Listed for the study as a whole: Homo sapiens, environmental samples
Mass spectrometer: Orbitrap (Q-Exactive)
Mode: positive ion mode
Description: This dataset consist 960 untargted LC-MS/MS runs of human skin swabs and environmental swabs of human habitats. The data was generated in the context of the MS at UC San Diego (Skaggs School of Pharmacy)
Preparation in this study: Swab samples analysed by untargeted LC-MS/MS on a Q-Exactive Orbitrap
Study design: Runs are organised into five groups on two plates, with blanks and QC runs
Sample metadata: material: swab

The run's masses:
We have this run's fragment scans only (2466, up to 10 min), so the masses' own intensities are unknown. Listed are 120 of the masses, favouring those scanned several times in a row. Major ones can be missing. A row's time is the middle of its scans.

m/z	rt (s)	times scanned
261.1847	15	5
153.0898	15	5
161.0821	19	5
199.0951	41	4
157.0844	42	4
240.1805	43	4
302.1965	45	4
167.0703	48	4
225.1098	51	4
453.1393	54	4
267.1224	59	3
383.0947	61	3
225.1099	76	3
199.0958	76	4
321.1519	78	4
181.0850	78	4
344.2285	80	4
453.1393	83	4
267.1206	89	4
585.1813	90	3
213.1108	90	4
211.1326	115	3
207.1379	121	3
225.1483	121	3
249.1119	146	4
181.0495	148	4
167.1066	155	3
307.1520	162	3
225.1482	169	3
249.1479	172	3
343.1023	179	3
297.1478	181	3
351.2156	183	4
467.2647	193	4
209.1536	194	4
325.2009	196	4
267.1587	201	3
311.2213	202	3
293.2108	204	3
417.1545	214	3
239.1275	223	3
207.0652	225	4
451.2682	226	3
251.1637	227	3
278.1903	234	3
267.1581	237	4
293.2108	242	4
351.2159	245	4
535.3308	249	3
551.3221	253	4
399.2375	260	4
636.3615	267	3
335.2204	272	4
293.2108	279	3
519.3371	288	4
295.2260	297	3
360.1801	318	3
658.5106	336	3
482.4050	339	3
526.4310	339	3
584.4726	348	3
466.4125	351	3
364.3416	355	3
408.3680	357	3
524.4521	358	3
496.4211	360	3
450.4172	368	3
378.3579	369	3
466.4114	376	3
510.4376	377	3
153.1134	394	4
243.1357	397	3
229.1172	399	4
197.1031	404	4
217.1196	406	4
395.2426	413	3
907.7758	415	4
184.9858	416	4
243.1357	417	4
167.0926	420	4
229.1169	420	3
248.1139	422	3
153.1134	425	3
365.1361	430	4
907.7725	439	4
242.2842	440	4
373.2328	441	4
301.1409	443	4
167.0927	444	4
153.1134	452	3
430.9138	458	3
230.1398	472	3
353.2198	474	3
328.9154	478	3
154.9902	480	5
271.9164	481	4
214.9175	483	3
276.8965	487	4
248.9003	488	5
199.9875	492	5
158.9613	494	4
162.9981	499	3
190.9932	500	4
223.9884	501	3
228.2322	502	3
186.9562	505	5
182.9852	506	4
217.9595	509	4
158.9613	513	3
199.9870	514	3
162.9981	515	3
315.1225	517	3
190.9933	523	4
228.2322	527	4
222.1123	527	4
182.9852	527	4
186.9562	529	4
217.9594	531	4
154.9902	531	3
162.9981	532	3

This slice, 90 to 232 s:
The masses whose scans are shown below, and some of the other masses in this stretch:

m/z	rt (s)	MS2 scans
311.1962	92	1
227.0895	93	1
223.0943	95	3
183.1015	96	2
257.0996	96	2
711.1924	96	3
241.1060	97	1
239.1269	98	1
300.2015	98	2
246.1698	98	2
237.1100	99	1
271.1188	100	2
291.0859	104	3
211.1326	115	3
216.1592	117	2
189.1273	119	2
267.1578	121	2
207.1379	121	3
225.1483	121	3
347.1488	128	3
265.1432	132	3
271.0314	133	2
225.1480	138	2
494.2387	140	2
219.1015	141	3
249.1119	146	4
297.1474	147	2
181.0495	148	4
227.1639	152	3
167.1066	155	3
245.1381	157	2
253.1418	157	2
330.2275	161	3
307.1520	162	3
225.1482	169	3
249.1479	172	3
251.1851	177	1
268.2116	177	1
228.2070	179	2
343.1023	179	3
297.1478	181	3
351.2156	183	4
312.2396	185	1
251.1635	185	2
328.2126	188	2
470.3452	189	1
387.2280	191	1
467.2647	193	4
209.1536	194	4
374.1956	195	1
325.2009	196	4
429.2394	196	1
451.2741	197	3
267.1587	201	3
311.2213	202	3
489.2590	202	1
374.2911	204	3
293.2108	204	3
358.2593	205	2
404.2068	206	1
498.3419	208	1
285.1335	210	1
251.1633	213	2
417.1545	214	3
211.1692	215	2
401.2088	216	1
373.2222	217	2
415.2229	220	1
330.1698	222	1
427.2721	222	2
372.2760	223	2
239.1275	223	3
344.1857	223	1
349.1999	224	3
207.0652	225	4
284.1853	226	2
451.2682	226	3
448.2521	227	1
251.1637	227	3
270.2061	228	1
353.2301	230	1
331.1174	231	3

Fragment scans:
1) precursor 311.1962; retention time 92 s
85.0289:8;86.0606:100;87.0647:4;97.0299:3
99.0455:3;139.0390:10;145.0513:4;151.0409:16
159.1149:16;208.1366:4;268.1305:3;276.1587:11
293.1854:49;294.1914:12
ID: Likely formula C16H26N2O4 ([M+H]+, ion C16H27N2O4+).
Fragment ions: 293.1854 C16H25N2O3+ (H2O lost) | 276.1587 C16H22NO3+ (H2O + NH3 lost) | 139.0390 C7H7O3+ | 86.0606 C4H8NO+ | 85.0289 C4H5O2+

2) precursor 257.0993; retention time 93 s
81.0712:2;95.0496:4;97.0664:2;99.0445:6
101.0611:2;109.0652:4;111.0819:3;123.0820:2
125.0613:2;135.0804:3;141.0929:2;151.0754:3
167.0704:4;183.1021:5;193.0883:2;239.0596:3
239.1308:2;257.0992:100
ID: Ion formula probably C10H18NaO6+. This ion alone may not settle the call.

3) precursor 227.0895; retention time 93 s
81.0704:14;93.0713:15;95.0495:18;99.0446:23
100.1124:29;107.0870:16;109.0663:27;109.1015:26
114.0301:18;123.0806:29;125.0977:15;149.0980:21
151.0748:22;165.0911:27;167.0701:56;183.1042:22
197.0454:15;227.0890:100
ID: Small ions: 99.0446 C5H7O2+, 81.0704 C6H9+.

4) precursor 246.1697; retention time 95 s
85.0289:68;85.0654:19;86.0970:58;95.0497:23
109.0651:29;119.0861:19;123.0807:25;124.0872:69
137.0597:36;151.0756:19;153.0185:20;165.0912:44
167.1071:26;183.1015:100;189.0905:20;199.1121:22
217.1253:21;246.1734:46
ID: Ion formula C12H24NO4+; adduct and structure open.

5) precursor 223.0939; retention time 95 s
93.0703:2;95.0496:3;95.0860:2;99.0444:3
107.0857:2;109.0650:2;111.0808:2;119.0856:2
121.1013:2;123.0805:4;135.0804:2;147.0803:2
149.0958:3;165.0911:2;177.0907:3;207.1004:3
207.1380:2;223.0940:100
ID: Likely formula C10H16O4 ([M+Na]+, ion C10H16NaO4+).
Fragment ions: 223.0940 C10H16NaO4+ precursor | 165.0911 C10H13O2+ | 149.0958 C10H13O+ | 147.0803 C10H11O+ | 119.0856 C9H11+ | 111.0808 C7H11O+ | 109.0650 C7H9O+ | 107.0857 C8H11+ | 99.0444 C5H7O2+ | 95.0860 C7H11+ | 95.0496 C6H7O+ | 93.0703 C7H9+

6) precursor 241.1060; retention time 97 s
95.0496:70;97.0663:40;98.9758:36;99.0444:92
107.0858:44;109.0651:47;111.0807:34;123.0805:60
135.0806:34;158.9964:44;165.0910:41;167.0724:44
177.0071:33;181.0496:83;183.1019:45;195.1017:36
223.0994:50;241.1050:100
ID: Candidate ion formulas, none certain: C12H17O5+ 0.68. The first would be C12H16O5 as [M+H]+. Under C12H17O5+: peaks explained: 195.1017 C11H15O3+, 183.1019 C10H15O3+, 181.0496 C9H9O4+, 165.0910 C10H13O2+, 111.0807 C7H11O+, 109.0651 C7H9O+, 107.0858 C8H11+, 99.0444 C5H7O2+, 95.0496 C6H7O+. Losses from the precursor: CH2O2 to 195.1017, C5H8O4 to 109.0651, C6H10O4 to 95.0496.

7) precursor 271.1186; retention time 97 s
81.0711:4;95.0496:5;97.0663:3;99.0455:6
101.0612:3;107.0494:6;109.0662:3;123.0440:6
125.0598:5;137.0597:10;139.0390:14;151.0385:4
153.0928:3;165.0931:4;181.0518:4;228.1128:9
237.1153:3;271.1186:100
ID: Losses from the precursor: HNCO to 228.1128, C6H10O5 to 109.0662. Small ions: 139.0390 C7H7O3+, 125.0598 C7H9O2+, 123.0440 C7H7O2+, 107.0494 C7H7O+, 95.0496 C6H7O+.

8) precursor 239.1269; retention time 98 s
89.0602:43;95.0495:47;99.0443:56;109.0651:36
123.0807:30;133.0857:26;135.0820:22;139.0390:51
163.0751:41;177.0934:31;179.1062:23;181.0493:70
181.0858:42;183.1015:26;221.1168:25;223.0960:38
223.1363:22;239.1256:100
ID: Candidate ion formulas, none certain: C13H19O4+ 0.79. The first would be C13H18O4 as [M+H]+. Under C13H19O4+: assigned product ions: 223.0960 C12H15O4+, 221.1168 C13H17O3+, 183.1015 C10H15O3+, 181.0858 C10H13O3+, 181.0493 C9H9O4+, 179.1062 C11H15O2+, 163.0751 C10H11O2+, 139.0390 C7H7O3+, 133.0857 C6H13O3+, 109.0651 C7H9O+, 99.0443 C5H7O2+, 95.0495 C6H7O+, 89.0602 C4H9O2+. Losses from the precursor: H2O to 221.1168, C2H4O2 to 179.1062.

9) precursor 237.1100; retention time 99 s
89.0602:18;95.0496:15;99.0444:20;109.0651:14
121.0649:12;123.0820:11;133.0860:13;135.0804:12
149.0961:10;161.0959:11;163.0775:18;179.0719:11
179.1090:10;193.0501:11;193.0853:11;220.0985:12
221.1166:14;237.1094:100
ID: Ion formula probably C11H18NaO4+. This scan alone may not settle the call.

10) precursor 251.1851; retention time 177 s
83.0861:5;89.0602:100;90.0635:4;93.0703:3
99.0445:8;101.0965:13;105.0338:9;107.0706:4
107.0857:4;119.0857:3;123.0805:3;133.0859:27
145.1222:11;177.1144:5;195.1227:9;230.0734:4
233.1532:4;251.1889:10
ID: C12H26O5, [M+H]+: Tetraethyleneglycol monobutyl ether or an isomer (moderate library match). CCCCOCCOCCOCCOCCO.
Fragment ions: 195.1227 C8H19O5+ (C4H8 lost) | 145.1222 C8H17O2+ | 133.0859 C6H13O3+ | 107.0706 C4H11O3+ | 101.0965 C6H13O+ | 89.0602 C4H9O2+ | 83.0861 C6H11+

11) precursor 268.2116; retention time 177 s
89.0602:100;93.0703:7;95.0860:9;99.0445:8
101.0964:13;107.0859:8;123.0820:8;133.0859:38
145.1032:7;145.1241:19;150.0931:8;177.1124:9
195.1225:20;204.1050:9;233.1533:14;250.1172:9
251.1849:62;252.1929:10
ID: Comes out with scan 10, and together they fit one molecule, C12H26O5, as [M+H]+ there and [M+NH4]+ here. [M+NH4]+ of C12H26O5; best candidate, uncertain: Tetraethyleneglycol monobutyl ether, CCCCOCCOCCOCCOCCO. Likely class: Organooxygen compounds.
Fragment ions: 251.1849 C12H27O5+ (NH3 lost) | 195.1225 C8H19O5+ (C4H11N lost) | 133.0859 C6H13O3+ | 107.0859 C8H11+ | 101.0964 C6H13O+ | 99.0445 C5H7O2+ | 95.0860 C7H11+ | 93.0703 C7H9+ | 89.0602 C4H9O2+
Possible structures for C12H26O5 [M+NH4]+ (probability): Tetraethyleneglycol monobutyl ether, CCCCOCCOCCOCCOCCO, p=0.65 | other, p=0.35

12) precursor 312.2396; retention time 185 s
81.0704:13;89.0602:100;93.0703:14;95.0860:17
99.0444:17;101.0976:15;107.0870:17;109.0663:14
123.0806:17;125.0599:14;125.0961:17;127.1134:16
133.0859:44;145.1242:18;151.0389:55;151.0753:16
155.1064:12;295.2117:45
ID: Likely formula C14H30O6 ([M+NH4]+, ion C14H34NO6+).
Fragment ions: 295.2117 C14H31O6+ (NH3 lost) | 155.1064 C9H15O2+ | 151.0753 C9H11O2+ | 133.0859 C6H13O3+ | 125.0599 C7H9O2+ | 99.0444 C5H7O2+ | 95.0860 C7H11+ | 93.0703 C7H9+ | 89.0602 C4H9O2+ | 81.0704 C6H9+
Possible structures for C14H30O6 [M+NH4]+ (probability): 2-[2-[2-[2-(2-butoxyethoxy)ethoxy]ethoxy]ethoxy]ethanol, CCCCOCCOCCOCCOCCOCCO, p=0.37 | other, p=0.63

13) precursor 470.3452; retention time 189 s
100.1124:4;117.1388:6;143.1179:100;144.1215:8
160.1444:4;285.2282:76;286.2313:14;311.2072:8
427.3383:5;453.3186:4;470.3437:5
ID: Candidate ion formulas, none certain: C22H44N7O4+ 0.09. Small ions: 117.1388 C6H17N2+.

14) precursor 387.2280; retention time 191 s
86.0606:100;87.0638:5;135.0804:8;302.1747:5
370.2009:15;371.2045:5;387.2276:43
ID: Ion formula probably C22H31N2O4+.
Fragment ions: 387.2276 C22H31N2O4+ precursor | 370.2009 C22H28NO4+ (NH3 lost) | 302.1747 C18H24NO3+ (C4H7NO lost) | 86.0606 C4H8NO+

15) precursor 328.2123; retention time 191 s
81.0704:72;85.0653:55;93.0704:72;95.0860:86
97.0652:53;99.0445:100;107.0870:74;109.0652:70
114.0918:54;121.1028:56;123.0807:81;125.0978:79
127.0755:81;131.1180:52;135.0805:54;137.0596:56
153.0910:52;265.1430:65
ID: Ion formula C17H30NO5+; adduct and structure open. This ion alone may not settle the call.
Fragment ions: 265.1430 C15H21O4+ | 153.0910 C9H13O2+ | 137.0596 C8H9O2+ | 127.0755 C7H11O2+ | 114.0918 C6H12NO+ | 109.0652 C7H9O+ | 99.0445 C5H7O2+ | 97.0652 C6H9O+ | 95.0860 C7H11+ | 93.0704 C7H9+ | 85.0653 C5H9O+ | 81.0704 C6H9+

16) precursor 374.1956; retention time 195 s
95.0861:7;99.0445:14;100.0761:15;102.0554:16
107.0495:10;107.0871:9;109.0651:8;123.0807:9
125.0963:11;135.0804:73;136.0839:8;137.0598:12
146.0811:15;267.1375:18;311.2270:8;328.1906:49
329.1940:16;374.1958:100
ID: Likely formula C21H27NO5 ([M+H]+, ion C21H28NO5+).
Fragment ions: 374.1958 C21H28NO5+ precursor | 328.1906 C20H26NO3+ (CH2O2 lost) | 267.1375 C18H19O2+ | 146.0811 C6H12NO3+ | 137.0598 C8H9O2+ | 109.0651 C7H9O+ | 107.0495 C7H7O+ | 102.0554 C4H8NO2+ | 100.0761 C5H10NO+ | 99.0445 C5H7O2+ | 95.0861 C7H11+
Possible structures for C21H27NO5 [M+H]+ (probability): CC(NCC(O)COc1ccc(C(C)(C)c2ccc(O)cc2)cc1)C(=O)O (in silico), p=0.13 | other, p=0.87

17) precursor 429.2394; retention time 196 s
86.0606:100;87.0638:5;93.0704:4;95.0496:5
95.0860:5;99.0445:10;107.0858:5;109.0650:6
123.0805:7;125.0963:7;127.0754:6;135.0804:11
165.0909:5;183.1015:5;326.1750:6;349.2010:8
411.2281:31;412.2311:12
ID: Candidate ion formulas, none certain: C24H33N2O5+ 0.37. Small ions: 127.0754 C7H11O2+, 109.0650 C7H9O+, 107.0858 C8H11+, 99.0445 C5H7O2+, 95.0496 C6H7O+, 86.0606 C4H8NO+.

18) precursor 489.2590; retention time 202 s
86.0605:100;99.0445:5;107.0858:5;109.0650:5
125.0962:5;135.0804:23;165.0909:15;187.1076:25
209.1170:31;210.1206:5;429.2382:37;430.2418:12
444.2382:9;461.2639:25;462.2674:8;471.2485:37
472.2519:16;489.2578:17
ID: Candidate ion formulas, none certain: C26H37N2O7+ 0.87. The first would be C26H36N2O7 as [M+H]+. Under C26H37N2O7+: fragments: 471.2485 C26H35N2O6+, 461.2639 C25H37N2O6+, 444.2382 C25H34NO6+, 429.2382 C24H33N2O5+, 209.1170 C12H17O3+, 187.1076 C8H15N2O3+, 165.0909 C10H13O2+, 109.0650 C7H9O+, 107.0858 C8H11+, 99.0445 C5H7O2+, 86.0605 C4H8NO+. Losses from the precursor: H2O to 471.2485, CO to 461.2639, C2H4O2 to 429.2382.

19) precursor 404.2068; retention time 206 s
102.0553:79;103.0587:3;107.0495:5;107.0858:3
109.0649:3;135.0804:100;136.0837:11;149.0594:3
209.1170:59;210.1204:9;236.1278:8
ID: Likely formula C22H29NO6 ([M+H]+, ion C22H30NO6+).
Fragment ions: 236.1278 C13H18NO3+ | 209.1170 C12H17O3+ | 107.0495 C7H7O+ | 102.0553 C4H8NO2+

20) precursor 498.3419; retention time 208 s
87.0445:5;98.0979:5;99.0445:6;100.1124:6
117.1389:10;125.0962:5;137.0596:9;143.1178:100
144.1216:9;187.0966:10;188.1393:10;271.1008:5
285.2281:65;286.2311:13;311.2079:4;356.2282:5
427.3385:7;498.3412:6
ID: Small ions: 117.1389 C6H17N2+, 100.1124 C6H14N+, 99.0445 C5H7O2+, 87.0445 C4H7O2+.

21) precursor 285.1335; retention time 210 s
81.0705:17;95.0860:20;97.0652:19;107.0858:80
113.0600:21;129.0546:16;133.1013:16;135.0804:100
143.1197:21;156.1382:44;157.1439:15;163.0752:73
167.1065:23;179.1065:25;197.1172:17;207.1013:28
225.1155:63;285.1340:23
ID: Ion formula C14H21O6+; adduct and structure open.
Fragment ions: 285.1340 C14H21O6+ precursor | 207.1013 C12H15O3+ (C2H6O3 lost) | 197.1172 C11H17O3+ (C3H4O3 lost) | 179.1065 C11H15O2+ | 167.1065 C10H15O2+ | 163.0752 C10H11O2+ | 133.1013 C10H13+ | 129.0546 C6H9O3+ | 113.0600 C6H9O2+ | 107.0858 C8H11+ | 97.0652 C6H9O+ | 95.0860 C7H11+ | 81.0705 C6H9+

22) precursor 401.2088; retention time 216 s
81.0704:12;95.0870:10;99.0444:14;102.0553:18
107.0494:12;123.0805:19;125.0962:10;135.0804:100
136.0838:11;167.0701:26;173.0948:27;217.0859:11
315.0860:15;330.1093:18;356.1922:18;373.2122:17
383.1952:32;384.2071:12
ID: Small ions: 107.0494 C7H7O+, 102.0553 C4H8NO2+, 99.0444 C5H7O2+, 81.0704 C6H9+.

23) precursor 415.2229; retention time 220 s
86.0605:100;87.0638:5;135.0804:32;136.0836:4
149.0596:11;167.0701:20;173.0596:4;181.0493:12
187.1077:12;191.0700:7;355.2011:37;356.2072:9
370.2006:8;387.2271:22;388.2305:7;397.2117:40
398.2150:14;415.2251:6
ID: Likely formula C23H30N2O5 ([M+H]+, ion C23H31N2O5+).
Fragment ions: 415.2251 C23H31N2O5+ precursor | 397.2117 C23H29N2O4+ (H2O lost) | 387.2271 C22H31N2O4+ (CO lost) | 370.2006 C22H28NO4+ (CH3NO lost) | 355.2011 C21H27N2O3+ (C2H4O2 lost) | 191.0700 C11H11O3+ | 187.1077 C8H15N2O3+ | 181.0493 C9H9O4+ | 173.0596 C11H9O2+ | 167.0701 C9H11O3+ | 149.0596 C9H9O2+ | 86.0605 C4H8NO+

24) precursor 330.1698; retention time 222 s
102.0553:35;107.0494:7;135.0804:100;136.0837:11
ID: Likely formula C19H23NO4 ([M+H]+, ion C19H24NO4+). Likely class: Benzene and substituted derivatives.
Fragment ions: 107.0494 C7H7O+ | 102.0553 C4H8NO2+
Possible structures for C19H23NO4 [M+H]+ (probability): CC(C)(c1ccc(O)cc1)c1ccc(OCC(O)CNC=O)cc1 (in silico), p=0.20 | other, p=0.80

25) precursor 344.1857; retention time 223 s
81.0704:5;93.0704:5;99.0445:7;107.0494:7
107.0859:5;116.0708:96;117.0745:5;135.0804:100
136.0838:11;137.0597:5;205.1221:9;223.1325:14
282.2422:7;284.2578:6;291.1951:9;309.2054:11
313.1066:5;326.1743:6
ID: Ion formula C20H26NO4+; adduct and structure open. Likely class: Benzene and substituted derivatives.
Fragment ions: 326.1743 C20H24NO3+ (H2O lost) | 223.1325 C13H19O3+ | 205.1221 C13H17O2+ | 137.0597 C8H9O2+ | 116.0708 C5H10NO2+ | 107.0859 C8H11+ | 107.0494 C7H7O+ | 99.0445 C5H7O2+ | 93.0704 C7H9+ | 81.0704 C6H9+

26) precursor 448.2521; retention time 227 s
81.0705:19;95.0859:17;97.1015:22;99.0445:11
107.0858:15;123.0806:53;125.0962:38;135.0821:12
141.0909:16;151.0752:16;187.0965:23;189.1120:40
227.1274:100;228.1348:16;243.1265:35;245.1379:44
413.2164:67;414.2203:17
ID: Ion formula C21H38NO9+; adduct and structure open.
Fragment ions: 413.2164 C21H33O8+ (H2O + NH3 lost) | 245.1379 C12H21O5+ | 243.1265 C15H17NO2+• | 227.1274 C12H19O4+ | 189.1120 C9H17O4+ | 187.0965 C9H15O4+ | 151.0752 C9H11O2+ | 141.0909 C8H13O2+ | 107.0858 C8H11+ | 99.0445 C5H7O2+ | 97.1015 C7H13+ | 95.0859 C7H11+ | 81.0705 C6H9+

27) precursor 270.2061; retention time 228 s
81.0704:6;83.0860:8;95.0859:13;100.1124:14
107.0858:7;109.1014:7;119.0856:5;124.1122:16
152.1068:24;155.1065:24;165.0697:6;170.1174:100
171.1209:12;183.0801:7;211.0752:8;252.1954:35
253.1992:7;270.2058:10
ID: Likely formula C15H27NO3 ([M+H]+, ion C15H28NO3+).
Fragment ions: 270.2058 C15H28NO3+ precursor | 252.1954 C15H26NO2+ (H2O lost) | 170.1174 C9H16NO2+ | 155.1065 C9H15O2+ | 152.1068 C9H14NO+ | 124.1122 C8H14N+ | 119.0856 C9H11+ | 109.1014 C8H13+ | 107.0858 C8H11+ | 100.1124 C6H14N+ | 95.0859 C7H11+ | 83.0860 C6H11+ | 81.0704 C6H9+

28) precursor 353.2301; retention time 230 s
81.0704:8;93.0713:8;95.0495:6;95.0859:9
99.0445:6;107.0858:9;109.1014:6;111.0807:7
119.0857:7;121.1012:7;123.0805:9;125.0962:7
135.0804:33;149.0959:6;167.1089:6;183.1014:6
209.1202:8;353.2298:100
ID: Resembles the [M+H]+ spectrum of 5-(1,2,4a,5-tetramethyl-7-oxo-3,4,8,8a-tetrahydro-2H-naphthalen-1-yl)-3-methylpentanoic acid (CC1=CC(=O)CC2C1(C)CCC(C)C2(C)CCC(C)CC(=O)O, m/z 321.2424); the precursor differs by +O2. Likely C20H32O5, observed as [M+H]+. The formula is firmer than the structure.
Fragment ions: 353.2298 C20H33O5+ precursor | 183.1014 C10H15O3+ | 149.0959 C10H13O+ | 119.0857 C9H11+ | 111.0807 C7H11O+ | 109.1014 C8H13+ | 107.0858 C8H11+ | 99.0445 C5H7O2+ | 95.0859 C7H11+ | 95.0495 C6H7O+ | 81.0704 C6H9+

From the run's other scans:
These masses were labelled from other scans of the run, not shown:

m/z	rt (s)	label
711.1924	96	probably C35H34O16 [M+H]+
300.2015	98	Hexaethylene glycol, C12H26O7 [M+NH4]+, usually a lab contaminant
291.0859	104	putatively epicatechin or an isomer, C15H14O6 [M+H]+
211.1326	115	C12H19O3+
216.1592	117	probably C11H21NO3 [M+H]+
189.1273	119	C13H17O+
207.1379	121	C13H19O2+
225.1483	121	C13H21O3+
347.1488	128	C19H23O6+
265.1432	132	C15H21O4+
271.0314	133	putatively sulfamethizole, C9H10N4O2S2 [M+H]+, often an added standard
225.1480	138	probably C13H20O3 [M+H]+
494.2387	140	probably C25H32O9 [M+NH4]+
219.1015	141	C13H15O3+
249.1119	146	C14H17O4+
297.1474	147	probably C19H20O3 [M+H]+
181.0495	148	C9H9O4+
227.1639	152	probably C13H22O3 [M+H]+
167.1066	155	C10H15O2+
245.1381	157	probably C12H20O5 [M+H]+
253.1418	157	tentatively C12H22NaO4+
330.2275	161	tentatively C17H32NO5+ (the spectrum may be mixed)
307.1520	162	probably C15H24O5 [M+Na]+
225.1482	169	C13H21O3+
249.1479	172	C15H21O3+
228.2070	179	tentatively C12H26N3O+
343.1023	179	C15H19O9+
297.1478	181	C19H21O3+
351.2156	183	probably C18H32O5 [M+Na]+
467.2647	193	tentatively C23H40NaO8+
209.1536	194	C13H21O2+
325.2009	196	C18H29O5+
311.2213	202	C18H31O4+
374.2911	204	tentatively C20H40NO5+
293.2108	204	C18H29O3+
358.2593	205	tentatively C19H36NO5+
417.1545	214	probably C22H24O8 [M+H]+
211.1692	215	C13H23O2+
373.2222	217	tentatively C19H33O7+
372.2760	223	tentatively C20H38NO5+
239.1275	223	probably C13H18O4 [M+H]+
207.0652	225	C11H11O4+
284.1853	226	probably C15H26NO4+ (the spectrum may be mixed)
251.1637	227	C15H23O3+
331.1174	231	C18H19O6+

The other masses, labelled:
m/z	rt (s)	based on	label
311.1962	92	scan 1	probably C16H26N2O4 [M+H]+
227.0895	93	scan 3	unassigned
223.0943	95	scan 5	probably C10H16O4 [M+Na]+
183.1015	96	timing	probably [M+H-H2O]+ of the molecule that gives 223.0943 (C10H16O4)
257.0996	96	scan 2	tentatively C10H18NaO6+
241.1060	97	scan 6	unassigned
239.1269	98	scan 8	unassigned
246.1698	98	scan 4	probably C12H24NO4+
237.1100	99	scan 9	tentatively C11H18NaO4+
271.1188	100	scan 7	unassigned
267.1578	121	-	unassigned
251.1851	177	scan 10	tentatively Tetraethyleneglycol monobutyl ether or an isomer, C12H26O5 [M+H]+, usually a lab contaminant
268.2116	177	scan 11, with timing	probably [M+NH4]+ of the molecule that gives 251.1851 (tentatively Tetraethyleneglycol monobutyl ether or an isomer), usually a lab contaminant
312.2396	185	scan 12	probably C14H30O6 [M+NH4]+
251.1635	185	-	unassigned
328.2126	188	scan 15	probably C17H30NO5+
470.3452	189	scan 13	unassigned
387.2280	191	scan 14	tentatively C22H31N2O4+
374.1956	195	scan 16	probably C21H27NO5 [M+H]+
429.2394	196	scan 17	unassigned
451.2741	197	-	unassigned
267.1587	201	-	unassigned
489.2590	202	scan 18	unassigned
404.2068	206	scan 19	probably C22H29NO6 [M+H]+
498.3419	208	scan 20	unassigned
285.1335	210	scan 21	C14H21O6+
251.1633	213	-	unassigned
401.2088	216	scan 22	unassigned
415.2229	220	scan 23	probably C23H30N2O5 [M+H]+
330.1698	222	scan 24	probably C19H23NO4 [M+H]+
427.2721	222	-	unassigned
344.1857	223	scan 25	C20H26NO4+
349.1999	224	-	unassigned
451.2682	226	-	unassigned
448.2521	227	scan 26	C21H38NO9+
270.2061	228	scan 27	probably C15H27NO3 [M+H]+
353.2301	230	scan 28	probably C20H32O5 [M+H]+

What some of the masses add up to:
- At 95 s, 2 masses probably come from one molecule, C10H16O4: 223.0943 [M+Na]+ and 183.1015 [M+H-H2O]+.
- At 177 s, 2 masses probably come from one molecule, tentatively Tetraethyleneglycol monobutyl ether or an isomer (C12H26O5), usually a lab contaminant: 251.1851 [M+H]+ and 268.2116 [M+NH4]+.